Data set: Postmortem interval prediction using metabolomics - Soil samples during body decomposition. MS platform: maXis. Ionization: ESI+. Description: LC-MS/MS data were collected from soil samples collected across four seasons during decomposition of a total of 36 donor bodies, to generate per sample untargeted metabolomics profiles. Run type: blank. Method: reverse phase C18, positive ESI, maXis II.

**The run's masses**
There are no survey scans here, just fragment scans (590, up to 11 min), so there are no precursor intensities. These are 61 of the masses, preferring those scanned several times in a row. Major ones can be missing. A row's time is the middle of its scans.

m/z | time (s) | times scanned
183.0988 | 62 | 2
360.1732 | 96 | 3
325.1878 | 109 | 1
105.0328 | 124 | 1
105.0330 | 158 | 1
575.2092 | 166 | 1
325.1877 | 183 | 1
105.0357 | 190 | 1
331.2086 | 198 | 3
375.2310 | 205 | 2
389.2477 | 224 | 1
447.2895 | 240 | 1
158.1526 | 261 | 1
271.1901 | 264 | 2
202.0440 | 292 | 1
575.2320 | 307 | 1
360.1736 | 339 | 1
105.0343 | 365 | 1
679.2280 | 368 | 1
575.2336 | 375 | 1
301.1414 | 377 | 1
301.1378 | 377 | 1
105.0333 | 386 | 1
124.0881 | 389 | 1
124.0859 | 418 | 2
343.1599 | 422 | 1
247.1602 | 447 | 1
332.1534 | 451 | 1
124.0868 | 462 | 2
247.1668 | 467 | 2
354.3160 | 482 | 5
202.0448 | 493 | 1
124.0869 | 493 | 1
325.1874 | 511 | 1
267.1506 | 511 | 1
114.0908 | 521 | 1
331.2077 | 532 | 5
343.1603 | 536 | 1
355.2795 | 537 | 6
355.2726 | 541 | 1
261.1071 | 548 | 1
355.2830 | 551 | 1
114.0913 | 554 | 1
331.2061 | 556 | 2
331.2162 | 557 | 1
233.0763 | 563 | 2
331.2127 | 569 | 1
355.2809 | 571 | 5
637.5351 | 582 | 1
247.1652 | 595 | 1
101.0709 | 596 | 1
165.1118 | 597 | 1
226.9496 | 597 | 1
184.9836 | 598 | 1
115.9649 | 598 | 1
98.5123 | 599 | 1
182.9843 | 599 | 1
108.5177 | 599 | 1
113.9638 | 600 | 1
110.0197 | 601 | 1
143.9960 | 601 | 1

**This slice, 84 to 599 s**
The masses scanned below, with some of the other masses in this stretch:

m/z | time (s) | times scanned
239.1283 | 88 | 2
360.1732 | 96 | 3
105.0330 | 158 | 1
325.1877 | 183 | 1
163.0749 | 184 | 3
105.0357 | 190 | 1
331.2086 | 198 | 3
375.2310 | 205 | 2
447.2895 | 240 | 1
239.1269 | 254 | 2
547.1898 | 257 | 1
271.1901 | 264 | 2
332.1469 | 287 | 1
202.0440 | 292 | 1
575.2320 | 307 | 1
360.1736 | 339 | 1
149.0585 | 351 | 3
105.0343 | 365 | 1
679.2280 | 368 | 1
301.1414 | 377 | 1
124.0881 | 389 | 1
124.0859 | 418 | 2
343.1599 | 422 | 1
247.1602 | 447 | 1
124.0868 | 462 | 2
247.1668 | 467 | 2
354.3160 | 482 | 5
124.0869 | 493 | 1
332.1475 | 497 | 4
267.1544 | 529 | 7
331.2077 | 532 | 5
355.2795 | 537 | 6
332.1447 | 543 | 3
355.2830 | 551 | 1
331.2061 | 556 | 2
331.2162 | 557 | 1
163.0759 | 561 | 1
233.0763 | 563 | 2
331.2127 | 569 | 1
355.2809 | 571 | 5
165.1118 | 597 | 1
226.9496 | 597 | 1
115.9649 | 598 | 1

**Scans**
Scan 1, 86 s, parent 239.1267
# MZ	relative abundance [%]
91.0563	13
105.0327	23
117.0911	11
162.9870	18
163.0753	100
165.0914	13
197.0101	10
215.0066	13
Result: Ion C13H19O4+, likely [M+H]+ of C13H18O4; structure open. Class: Benzene and substituted derivatives.
Annotated peaks: m/z 105.0327 C7H5O+; m/z 117.0911 C6H13O2+; m/z 163.0753 C10H11O2+ (C3H8O2 lost); m/z 165.0914 C10H13O2+ (C3H6O2 lost)

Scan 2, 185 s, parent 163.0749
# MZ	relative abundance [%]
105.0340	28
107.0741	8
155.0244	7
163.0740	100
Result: Ion formula C10H11O2+; adduct and structure open. Possibly formed in the source.
Annotated peaks: m/z 105.0340 C7H5O+ (C3H6O lost); m/z 163.0740 precursor

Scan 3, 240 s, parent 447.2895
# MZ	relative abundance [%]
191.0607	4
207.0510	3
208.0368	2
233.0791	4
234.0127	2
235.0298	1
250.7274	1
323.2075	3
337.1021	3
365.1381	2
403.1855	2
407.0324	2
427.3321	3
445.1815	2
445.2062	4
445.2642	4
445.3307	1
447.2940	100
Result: Ion formula probably C21H44NaO8+. Another ion of the same compound would help confirm this.

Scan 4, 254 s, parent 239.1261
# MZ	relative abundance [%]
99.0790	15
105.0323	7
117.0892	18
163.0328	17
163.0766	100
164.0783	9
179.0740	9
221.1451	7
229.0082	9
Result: Ion C13H19O4+, likely [M+H]+ of C13H18O4; structure open.
Annotated peaks: m/z 99.0790 C6H11O+; m/z 105.0323 C7H5O+; m/z 117.0892 C6H13O2+; m/z 163.0766 C10H11O2+ (C3H8O2 lost)

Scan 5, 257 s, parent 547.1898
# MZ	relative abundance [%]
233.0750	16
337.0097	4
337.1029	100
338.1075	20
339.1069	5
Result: Ranked ion formulas (unconfirmed): C26H31N2O11+, score 0.15.

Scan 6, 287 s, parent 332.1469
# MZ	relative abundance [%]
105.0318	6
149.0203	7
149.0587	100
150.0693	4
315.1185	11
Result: Best structure, with high confidence: Diethylene glycol dibenzoate, O=C(OCCOCCOC(=O)c1ccccc1)c1ccccc1 (C18H18O5, [M+NH4]+). Class: Benzene and substituted derivatives.
Candidates for C18H18O5 [M+NH4]+, with the chance of each: Diethylene glycol dibenzoate, O=C(OCCOCCOC(=O)c1ccccc1)c1ccccc1 0.94; other 0.06
Annotated peaks: m/z 105.0318 C7H5O+ benzoyl; m/z 149.0587 C9H9O2+ (*CCOC(=O)c1ccccc1)

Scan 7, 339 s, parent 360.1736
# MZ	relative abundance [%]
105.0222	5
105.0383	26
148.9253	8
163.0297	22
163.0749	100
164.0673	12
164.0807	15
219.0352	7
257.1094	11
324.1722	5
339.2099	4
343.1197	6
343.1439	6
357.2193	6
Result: Ranked ion formulas (unconfirmed): C19H26N3O2S+, score 0.48.

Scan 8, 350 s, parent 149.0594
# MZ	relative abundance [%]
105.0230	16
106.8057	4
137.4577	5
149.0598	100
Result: Ion formula C9H9O2+; adduct and structure open. Possibly formed in the source.

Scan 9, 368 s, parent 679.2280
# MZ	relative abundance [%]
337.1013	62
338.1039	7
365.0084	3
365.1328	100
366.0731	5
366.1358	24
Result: Ranked ion formulas (unconfirmed): C26H39N4O17+, score 0.09.

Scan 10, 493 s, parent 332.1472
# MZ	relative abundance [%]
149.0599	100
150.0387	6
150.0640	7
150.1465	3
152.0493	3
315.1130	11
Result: Best structure, with high confidence: Diethylene glycol dibenzoate, O=C(OCCOCCOC(=O)c1ccccc1)c1ccccc1 (C18H18O5, [M+NH4]+).
Candidates for C18H18O5 [M+NH4]+, with the chance of each: Diethylene glycol dibenzoate, O=C(OCCOCCOC(=O)c1ccccc1)c1ccccc1 0.95; other 0.05
Annotated peaks: m/z 149.0599 C9H9O2+ (*CCOC(=O)c1ccccc1); m/z 150.0387 C4H8NO5+

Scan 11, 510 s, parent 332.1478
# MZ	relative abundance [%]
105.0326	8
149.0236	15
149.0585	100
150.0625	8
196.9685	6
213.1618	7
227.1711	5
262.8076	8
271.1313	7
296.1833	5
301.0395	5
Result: Best structure, with high confidence: Diethylene glycol dibenzoate, O=C(OCCOCCOC(=O)c1ccccc1)c1ccccc1 (C18H18O5, [M+NH4]+). Class: Benzene and substituted derivatives.
Candidates for C18H18O5 [M+NH4]+, with the chance of each: Diethylene glycol dibenzoate, O=C(OCCOCCOC(=O)c1ccccc1)c1ccccc1 0.93; other 0.07
Annotated peaks: m/z 105.0326 C7H5O+ benzoyl; m/z 149.0236 C8H5O3+; m/z 149.0585 C9H9O2+ (*CCOC(=O)c1ccccc1); m/z 213.1618 C16H21+; m/z 271.1313 C17H19O3+ (CH3NO2 lost)

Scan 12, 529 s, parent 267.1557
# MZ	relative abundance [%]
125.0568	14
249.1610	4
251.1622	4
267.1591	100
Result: Ion formula C13H24NaO4+; adduct and structure open.
Annotated peaks: m/z 125.0568 C5H10NaO2+; m/z 267.1591 precursor

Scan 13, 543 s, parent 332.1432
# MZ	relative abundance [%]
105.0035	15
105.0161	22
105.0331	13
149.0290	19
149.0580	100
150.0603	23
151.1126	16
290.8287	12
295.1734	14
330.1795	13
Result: Tentatively Diethylene glycol dibenzoate, O=C(OCCOCCOC(=O)c1ccccc1)c1ccccc1 or a related isomer (C18H18O5, [M+NH4]+).
Candidates for C18H18O5 [M+NH4]+, with the chance of each: Diethylene glycol dibenzoate, O=C(OCCOCCOC(=O)c1ccccc1)c1ccccc1 0.26; other 0.74
Annotated peaks: m/z 105.0331 C7H5O+; m/z 149.0580 C9H9O2+; m/z 151.1126 C10H15O+

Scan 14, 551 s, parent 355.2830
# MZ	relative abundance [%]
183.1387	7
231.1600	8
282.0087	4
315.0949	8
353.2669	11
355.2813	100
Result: Ion formula probably C21H39O4+.

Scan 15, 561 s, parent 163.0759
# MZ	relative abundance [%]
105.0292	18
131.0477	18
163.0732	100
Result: Ion formula C10H11O2+; adduct and structure open. This scan alone may not settle the call.

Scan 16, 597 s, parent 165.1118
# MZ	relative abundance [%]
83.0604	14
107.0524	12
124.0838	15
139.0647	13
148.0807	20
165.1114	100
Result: Ion formula C8H13N4+; adduct and structure open. This scan alone may not settle the call.

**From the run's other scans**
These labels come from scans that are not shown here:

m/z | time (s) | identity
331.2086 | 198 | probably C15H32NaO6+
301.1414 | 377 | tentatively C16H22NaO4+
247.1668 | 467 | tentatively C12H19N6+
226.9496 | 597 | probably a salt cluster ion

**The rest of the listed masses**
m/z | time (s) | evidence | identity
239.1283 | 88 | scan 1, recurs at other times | probably C13H18O4 [M+H]+ (perhaps background, or a peak's tail)
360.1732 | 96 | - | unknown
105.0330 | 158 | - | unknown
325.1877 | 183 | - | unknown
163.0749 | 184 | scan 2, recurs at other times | C10H11O2+ (perhaps background, or a peak's tail)
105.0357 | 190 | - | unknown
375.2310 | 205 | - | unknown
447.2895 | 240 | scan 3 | tentatively C21H44NaO8+
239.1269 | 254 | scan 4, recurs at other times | probably C13H18O4 [M+H]+ (perhaps background, or a peak's tail)
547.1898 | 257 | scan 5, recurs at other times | unknown (perhaps background, or a peak's tail)
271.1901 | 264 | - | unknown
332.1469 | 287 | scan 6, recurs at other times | Diethylene glycol dibenzoate, C18H18O5 [M+NH4]+, usually a lab contaminant (perhaps background, or a peak's tail)
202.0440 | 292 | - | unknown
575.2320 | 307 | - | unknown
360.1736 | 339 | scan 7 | unknown
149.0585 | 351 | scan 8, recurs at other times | probably C9H9O2+ (perhaps background, or a peak's tail)
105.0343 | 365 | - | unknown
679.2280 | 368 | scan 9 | unknown
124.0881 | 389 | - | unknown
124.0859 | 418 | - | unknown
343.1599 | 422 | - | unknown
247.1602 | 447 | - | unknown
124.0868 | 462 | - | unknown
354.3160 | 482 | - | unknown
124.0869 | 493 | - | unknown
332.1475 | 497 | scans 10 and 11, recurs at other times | Diethylene glycol dibenzoate, C18H18O5 [M+NH4]+, usually a lab contaminant (perhaps background, or a peak's tail)
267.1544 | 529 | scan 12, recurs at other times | C13H24NaO4+ (perhaps background, or a peak's tail)
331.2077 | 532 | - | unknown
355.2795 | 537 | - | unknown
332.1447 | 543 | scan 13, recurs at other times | tentatively Diethylene glycol dibenzoate or an isomer, C18H18O5 [M+NH4]+, usually a lab contaminant (perhaps background, or a peak's tail)
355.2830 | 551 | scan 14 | tentatively C21H39O4+
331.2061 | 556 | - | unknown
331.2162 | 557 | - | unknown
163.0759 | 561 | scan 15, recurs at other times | probably C10H11O2+ (perhaps background, or a peak's tail)
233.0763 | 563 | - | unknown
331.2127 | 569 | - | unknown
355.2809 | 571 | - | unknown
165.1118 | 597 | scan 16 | probably C8H13N4+
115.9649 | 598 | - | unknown